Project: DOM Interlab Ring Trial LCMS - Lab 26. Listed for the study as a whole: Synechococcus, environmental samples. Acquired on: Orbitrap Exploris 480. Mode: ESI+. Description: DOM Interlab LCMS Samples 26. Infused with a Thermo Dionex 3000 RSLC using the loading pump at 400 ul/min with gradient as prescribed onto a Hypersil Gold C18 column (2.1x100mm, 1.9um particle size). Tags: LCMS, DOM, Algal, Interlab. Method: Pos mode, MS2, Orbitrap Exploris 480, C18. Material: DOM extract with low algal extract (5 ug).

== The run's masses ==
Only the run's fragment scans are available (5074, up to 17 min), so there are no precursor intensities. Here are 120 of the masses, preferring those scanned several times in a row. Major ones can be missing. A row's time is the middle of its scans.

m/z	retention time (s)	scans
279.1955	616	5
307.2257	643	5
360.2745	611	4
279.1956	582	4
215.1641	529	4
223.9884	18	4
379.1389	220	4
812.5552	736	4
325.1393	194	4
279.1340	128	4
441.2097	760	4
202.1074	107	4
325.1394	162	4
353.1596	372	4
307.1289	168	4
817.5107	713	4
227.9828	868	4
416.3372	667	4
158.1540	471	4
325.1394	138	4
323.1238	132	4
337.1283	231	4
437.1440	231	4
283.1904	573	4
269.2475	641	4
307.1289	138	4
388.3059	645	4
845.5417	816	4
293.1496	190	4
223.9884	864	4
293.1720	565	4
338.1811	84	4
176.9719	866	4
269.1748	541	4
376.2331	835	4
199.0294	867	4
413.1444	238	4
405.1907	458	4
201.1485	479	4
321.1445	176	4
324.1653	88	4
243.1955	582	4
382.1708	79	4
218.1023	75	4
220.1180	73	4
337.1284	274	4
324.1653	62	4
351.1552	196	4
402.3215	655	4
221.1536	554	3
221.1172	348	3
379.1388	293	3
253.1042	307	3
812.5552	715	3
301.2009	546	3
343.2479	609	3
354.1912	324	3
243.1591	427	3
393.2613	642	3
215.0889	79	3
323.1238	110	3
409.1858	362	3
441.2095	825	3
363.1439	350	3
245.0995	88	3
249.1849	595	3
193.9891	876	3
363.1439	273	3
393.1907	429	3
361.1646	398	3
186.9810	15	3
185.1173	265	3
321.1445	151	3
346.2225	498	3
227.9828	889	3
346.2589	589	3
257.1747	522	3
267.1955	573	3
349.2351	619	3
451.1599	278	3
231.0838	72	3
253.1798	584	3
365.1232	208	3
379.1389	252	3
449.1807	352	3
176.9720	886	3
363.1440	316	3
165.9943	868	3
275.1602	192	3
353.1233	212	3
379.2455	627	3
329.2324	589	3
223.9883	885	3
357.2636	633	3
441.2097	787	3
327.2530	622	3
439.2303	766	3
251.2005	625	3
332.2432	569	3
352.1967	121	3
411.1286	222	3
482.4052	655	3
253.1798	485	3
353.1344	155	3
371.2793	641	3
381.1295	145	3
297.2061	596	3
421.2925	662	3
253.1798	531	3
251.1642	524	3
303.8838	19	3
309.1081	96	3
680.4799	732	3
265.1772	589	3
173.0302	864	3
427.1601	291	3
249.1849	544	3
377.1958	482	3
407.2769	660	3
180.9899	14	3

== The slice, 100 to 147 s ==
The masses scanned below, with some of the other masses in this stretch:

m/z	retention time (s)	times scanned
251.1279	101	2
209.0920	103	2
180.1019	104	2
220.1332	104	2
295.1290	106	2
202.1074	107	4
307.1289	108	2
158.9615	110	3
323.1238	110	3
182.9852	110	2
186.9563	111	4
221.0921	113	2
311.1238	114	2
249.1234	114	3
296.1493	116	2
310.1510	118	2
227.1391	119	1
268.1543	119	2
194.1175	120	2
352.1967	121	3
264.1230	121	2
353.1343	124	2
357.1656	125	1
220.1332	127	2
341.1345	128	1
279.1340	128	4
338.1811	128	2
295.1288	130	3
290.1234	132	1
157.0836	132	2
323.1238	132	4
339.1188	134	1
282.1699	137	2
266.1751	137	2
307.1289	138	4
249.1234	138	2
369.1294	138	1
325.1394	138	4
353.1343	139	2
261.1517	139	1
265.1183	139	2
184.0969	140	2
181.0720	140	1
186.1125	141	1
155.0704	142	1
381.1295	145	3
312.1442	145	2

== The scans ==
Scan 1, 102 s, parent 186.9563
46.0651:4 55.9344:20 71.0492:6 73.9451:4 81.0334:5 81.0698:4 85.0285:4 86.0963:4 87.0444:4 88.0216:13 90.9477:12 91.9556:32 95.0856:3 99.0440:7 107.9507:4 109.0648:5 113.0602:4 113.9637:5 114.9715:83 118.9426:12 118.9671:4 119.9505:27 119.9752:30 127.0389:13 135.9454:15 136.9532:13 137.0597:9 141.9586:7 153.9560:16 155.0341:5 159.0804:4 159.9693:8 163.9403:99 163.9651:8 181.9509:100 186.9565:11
Likely inorganic or metal-containing ion.

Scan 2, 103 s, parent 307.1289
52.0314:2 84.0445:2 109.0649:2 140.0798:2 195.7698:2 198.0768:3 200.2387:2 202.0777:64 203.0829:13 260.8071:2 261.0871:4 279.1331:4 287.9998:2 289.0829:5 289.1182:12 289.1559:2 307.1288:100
Ion formula probably C15H19N2O5+. This spectrum alone may not be enough to confirm it.

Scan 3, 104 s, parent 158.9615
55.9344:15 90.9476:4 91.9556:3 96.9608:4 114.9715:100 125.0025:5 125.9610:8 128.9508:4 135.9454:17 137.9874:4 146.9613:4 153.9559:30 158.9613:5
Likely salt cluster ion.

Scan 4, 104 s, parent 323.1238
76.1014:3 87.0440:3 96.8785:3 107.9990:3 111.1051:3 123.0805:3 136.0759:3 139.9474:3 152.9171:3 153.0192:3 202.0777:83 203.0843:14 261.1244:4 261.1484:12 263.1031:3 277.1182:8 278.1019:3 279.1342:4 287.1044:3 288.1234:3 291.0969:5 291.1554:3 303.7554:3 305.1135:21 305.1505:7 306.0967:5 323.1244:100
Ion formula probably C15H19N2O6+. This spectrum alone may not be enough to confirm it.

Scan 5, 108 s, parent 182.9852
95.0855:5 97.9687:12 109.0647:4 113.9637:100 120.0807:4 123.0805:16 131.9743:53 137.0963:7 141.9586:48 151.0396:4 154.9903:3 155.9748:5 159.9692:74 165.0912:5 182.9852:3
Likely inorganic or metal-containing ion. This scan alone may not settle the call.

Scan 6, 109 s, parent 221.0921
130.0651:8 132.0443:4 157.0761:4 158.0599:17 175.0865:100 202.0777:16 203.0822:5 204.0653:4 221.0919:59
Tentatively Oxindolylalanine, NC(CC1C(=O)Nc2ccccc21)C(=O)O (C11H12N2O3, [M+H]+). Likely class: Indoles and derivatives.
Fragment ions:
  130.0651 C9H8N+ loss of C2H5NO3
  158.0599 C10H8NO+ loss of CH5NO2
  175.0865 C10H11N2O+ loss of CH2O2
  204.0653 C11H10NO3+ loss of NH3
  221.0919 C11H13N2O3+ precursor
Candidates for C11H12N2O3 [M+H]+, with the chance of each:
  Oxindolylalanine, NC(CC1C(=O)Nc2ccccc21)C(=O)O: 0.63
  O=C(O)C1CC2c3ccccc3NOC2N1: 0.04
  2-(3-amino-2-oxo-3,4-dihydro-1H-quinolin-4-yl)acetic acid, NC1C(=O)Nc2ccccc2C1CC(=O)O: 0.04
  O=C(O)C1CC2(O)c3ccccc3NC2N1: 0.03
  not listed: 0.26

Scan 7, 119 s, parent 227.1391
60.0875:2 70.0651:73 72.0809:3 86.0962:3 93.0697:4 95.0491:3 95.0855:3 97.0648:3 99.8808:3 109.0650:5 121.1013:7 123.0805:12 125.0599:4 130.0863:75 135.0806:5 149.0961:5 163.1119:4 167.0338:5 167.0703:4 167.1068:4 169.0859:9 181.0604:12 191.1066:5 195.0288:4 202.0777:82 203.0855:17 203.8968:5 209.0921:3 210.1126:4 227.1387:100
Likely formula C11H18N2O3 ([M+H]+, ion C11H19N2O3+).
Fragment ions:
  70.0651 C4H8N+
  93.0697 C7H9+
  109.0650 C7H9O+
  121.1013 C9H13+
  125.0599 C7H9O2+
  130.0863 C6H12NO2+ loss of C5H7NO
  135.0806 C9H11O+ loss of C2H8N2O2
  149.0961 C10H13O+ loss of CH6N2O2
  167.0703 C9H11O3+ loss of C2H8N2
  167.1068 C10H15O2+ loss of CH4N2O
  169.0859 C9H13O3+ loss of C2H6N2
  210.1126 C11H16NO3+ loss of NH3
  227.1387 C11H19N2O3+ precursor

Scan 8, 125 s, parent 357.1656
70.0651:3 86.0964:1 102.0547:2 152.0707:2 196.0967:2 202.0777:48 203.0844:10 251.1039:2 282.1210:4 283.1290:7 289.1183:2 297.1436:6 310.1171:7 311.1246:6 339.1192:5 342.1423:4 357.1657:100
Mass differences fit C2H6O to 311.1246, C2H4O2 to 297.1436. Candidate ion formulas, none certain: C16H25N2O7+, score 0.65. Top candidate: [M+H]+ of C16H24N2O7. If C16H25N2O7+: peaks explained: 311.1246 C14H19N2O6+, 297.1436 C14H21N2O5+, 283.1290 C13H19N2O5+, 70.0651 C4H8N+.

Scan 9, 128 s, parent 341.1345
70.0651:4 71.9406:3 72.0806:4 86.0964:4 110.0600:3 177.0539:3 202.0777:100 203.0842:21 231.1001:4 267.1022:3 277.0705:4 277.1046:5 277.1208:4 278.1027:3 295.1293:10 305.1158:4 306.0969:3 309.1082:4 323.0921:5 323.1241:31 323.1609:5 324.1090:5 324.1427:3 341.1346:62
Ion formula probably C15H21N2O7+. Another ion of the same compound would help confirm this.

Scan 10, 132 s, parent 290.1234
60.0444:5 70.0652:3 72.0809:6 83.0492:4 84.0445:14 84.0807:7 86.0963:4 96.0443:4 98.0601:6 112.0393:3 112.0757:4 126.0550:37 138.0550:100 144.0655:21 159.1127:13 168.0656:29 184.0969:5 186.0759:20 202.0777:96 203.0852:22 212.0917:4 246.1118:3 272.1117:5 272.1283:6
Likely formula C12H19NO7 ([M+H]+, ion C12H20NO7+).
Fragment ions:
  60.0444 C2H6NO+
  72.0809 C4H10N+
  84.0445 C4H6NO+
  84.0807 C5H10N+
  86.0963 C5H12N+
  96.0443 C5H6NO+
  98.0601 C5H8NO+
  126.0550 C6H8NO2+
  138.0550 C7H8NO2+
  144.0655 C6H10NO3+
  168.0656 C8H10NO3+
  184.0969 C9H14NO3+
  186.0759 C8H12NO4+
Candidates for C12H19NO7 [M+H]+, with the chance of each:
  CC(=O)N(C(=O)C1CC1)C1C(O)OC(CO)C(O)C1O (in silico): 0.09
  C=C(C)C(=O)OC1OC(CO)C(O)C(O)C1NC(C)=O: 0.07
  C=C(C)C(=O)OCC1OC(O)C(NC(C)=O)C(O)C1O: 0.04
  not listed: 0.80

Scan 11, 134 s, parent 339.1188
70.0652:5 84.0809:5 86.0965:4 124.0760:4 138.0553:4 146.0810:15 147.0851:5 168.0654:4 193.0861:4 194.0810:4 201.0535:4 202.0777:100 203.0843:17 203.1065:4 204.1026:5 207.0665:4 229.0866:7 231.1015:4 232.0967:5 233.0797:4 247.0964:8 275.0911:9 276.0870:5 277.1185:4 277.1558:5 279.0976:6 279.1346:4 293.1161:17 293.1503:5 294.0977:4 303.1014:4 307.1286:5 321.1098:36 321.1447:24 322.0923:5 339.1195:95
Low-mass fragments fit 146.0810 C6H12NO3+, 84.0809 C5H10N+, 70.0652 C4H8N+.

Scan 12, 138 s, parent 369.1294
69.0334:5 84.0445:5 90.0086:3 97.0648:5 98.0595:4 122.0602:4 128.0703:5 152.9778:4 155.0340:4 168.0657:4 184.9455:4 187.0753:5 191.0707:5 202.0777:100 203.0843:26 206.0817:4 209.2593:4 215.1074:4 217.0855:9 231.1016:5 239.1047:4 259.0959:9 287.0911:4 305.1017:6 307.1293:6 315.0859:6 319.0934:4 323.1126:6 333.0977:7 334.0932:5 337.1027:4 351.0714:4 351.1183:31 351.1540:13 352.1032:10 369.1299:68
Mass differences fit H2O to 351.1183. Candidate ion formulas, none certain: C16H21N2O8+, score 0.90. Top candidate: [M+H]+ of C16H20N2O8. If C16H21N2O8+: fragment formulas: 352.1032 C16H18NO8+, 351.1183 C16H19N2O7+, 337.1027 C15H17N2O7+, 307.1293 C15H19N2O5+, 259.0959 C15H15O4+, 231.1016 C14H15O3+, 217.0855 C13H13O3+, 215.1074 C14H15O2+, 191.0707 C11H11O3+, 187.0753 C12H11O2+, 128.0703 C6H10NO2+, 122.0602 C7H8NO+, 97.0648 C6H9O+, 84.0445 C4H6NO+, 69.0334 C4H5O+.

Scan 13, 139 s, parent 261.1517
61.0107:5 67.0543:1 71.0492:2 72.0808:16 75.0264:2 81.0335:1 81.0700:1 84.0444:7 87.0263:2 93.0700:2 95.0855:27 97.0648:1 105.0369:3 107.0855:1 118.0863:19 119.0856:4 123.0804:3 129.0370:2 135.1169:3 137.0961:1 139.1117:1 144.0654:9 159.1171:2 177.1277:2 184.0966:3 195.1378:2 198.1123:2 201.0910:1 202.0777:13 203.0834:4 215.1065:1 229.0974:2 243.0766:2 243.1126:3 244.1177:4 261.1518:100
Low-mass fragments fit 118.0863 C5H12NO2+, 97.0648 C6H9O+, 95.0855 C7H11+, 72.0808 C4H10N+, 71.0492 C4H7O+.

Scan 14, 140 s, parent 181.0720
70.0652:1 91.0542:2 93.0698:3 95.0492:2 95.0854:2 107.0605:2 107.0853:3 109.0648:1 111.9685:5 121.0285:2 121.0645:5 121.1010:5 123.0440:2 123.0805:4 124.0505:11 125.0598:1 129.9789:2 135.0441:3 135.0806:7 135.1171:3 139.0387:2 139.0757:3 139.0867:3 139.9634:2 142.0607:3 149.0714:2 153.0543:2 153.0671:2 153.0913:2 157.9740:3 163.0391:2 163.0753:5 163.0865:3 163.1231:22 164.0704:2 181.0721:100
Ion formula probably C7H9N4O2+. This spectrum alone may not be enough to confirm it.

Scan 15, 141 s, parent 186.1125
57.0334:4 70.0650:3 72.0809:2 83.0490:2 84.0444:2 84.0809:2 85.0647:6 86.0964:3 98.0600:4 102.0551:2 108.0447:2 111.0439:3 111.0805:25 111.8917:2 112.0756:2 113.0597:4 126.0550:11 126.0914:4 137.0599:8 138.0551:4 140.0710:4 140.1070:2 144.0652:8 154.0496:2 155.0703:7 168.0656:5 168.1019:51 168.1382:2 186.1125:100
Ion formula C9H16NO3+; adduct and structure open.
Fragment ions:
  57.0334 C3H5O+
  70.0650 C4H8N+
  84.0809 C5H10N+
  85.0647 C5H9O+
  86.0964 C5H12N+
  98.0600 C5H8NO+ loss of C4H8O2
  111.0439 C6H7O2+ loss of C3H9NO
  111.0805 C7H11O+ loss of C2H5NO2
  113.0597 C6H9O2+ loss of C3H7NO
  126.0550 C6H8NO2+ loss of C3H8O
  126.0914 C7H12NO+ loss of C2H4O2
  137.0599 C8H9O2+
  138.0551 C7H8NO2+
  140.0710 C7H10NO2+ loss of C2H6O
  144.0652 C6H10NO3+ loss of C3H6
  155.0703 C8H11O3+ loss of CH5N
  168.1019 C9H14NO2+ loss of H2O
  186.1125 C9H16NO3+ precursor

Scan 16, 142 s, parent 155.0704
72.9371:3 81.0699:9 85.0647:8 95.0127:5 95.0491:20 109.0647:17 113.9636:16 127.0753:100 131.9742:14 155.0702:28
Ion formula C8H11O3+; adduct and structure open.
Fragment ions:
  81.0699 C6H9+ loss of C2H2O3
  85.0647 C5H9O+ loss of C3H2O2
  95.0127 C5H3O2+ loss of C3H8O
  95.0491 C6H7O+ loss of C2H4O2
  109.0647 C7H9O+ loss of CH2O2
  127.0753 C7H11O2+ loss of CO
  155.0702 C8H11O3+ precursor

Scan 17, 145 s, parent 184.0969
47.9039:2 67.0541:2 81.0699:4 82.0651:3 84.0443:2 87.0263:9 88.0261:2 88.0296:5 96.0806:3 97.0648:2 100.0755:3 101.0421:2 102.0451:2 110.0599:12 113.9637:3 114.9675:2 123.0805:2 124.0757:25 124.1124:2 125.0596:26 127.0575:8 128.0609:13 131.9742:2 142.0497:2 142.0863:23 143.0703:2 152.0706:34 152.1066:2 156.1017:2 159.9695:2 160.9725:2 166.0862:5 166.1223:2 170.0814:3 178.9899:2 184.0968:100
Ion formula C9H14NO3+; adduct and structure open.
Fragment ions:
  67.0541 C5H7+
  81.0699 C6H9+
  82.0651 C5H8N+
  84.0443 C4H6NO+
  96.0806 C6H10N+ loss of C3H4O3
  97.0648 C6H9O+ loss of C3H5NO2
  100.0755 C5H10NO+ loss of C4H4O2
  110.0599 C6H8NO+ loss of C3H6O2
  124.0757 C7H10NO+ loss of C2H4O2
  125.0596 C7H9O2+ loss of C2H5NO
  142.0497 C6H8NO3+ loss of C3H6
  142.0863 C7H12NO2+ loss of C2H2O
  143.0703 C7H11O3+ loss of C2H3N
  152.0706 C8H10NO2+ loss of CH4O
  156.1017 C8H14NO2+ loss of CO
  166.0862 C9H12NO2+ loss of H2O
  170.0814 C8H12NO3+ loss of CH2
  184.0968 C9H14NO3+ precursor

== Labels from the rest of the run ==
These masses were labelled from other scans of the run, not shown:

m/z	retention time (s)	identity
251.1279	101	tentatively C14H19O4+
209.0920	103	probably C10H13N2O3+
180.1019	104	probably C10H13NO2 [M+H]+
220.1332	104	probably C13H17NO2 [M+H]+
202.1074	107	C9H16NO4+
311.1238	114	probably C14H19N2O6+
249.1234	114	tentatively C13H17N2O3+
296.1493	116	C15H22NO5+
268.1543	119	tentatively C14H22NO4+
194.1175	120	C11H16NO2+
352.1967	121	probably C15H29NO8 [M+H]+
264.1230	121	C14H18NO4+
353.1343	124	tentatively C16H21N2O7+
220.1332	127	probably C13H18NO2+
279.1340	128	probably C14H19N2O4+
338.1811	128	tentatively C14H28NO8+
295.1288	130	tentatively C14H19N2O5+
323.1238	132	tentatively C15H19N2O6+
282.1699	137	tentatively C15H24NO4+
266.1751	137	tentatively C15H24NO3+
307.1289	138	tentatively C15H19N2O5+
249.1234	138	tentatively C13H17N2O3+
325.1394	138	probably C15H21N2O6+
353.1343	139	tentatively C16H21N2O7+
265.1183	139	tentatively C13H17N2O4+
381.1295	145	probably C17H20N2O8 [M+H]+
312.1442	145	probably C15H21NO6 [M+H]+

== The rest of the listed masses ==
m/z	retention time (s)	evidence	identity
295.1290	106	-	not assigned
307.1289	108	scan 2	tentatively C15H19N2O5+
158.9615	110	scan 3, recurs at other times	probably a salt cluster ion (perhaps background, or a peak's tail)
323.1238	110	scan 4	tentatively C15H19N2O6+
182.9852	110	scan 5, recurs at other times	probably an inorganic or metal-containing ion (perhaps background, or a peak's tail)
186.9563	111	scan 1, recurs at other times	probably an inorganic or metal-containing ion (perhaps background, or a peak's tail)
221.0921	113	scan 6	tentatively Oxindolylalanine, C11H12N2O3 [M+H]+
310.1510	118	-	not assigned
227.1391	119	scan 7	probably C11H18N2O3 [M+H]+
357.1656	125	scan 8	not assigned
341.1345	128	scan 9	tentatively C15H21N2O7+
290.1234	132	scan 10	probably C12H19NO7 [M+H]+
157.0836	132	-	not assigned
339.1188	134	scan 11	not assigned
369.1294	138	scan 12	not assigned
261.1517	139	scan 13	not assigned
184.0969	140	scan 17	C9H14NO3+
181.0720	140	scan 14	tentatively C7H9N4O2+
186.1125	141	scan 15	C9H16NO3+
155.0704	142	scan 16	C8H11O3+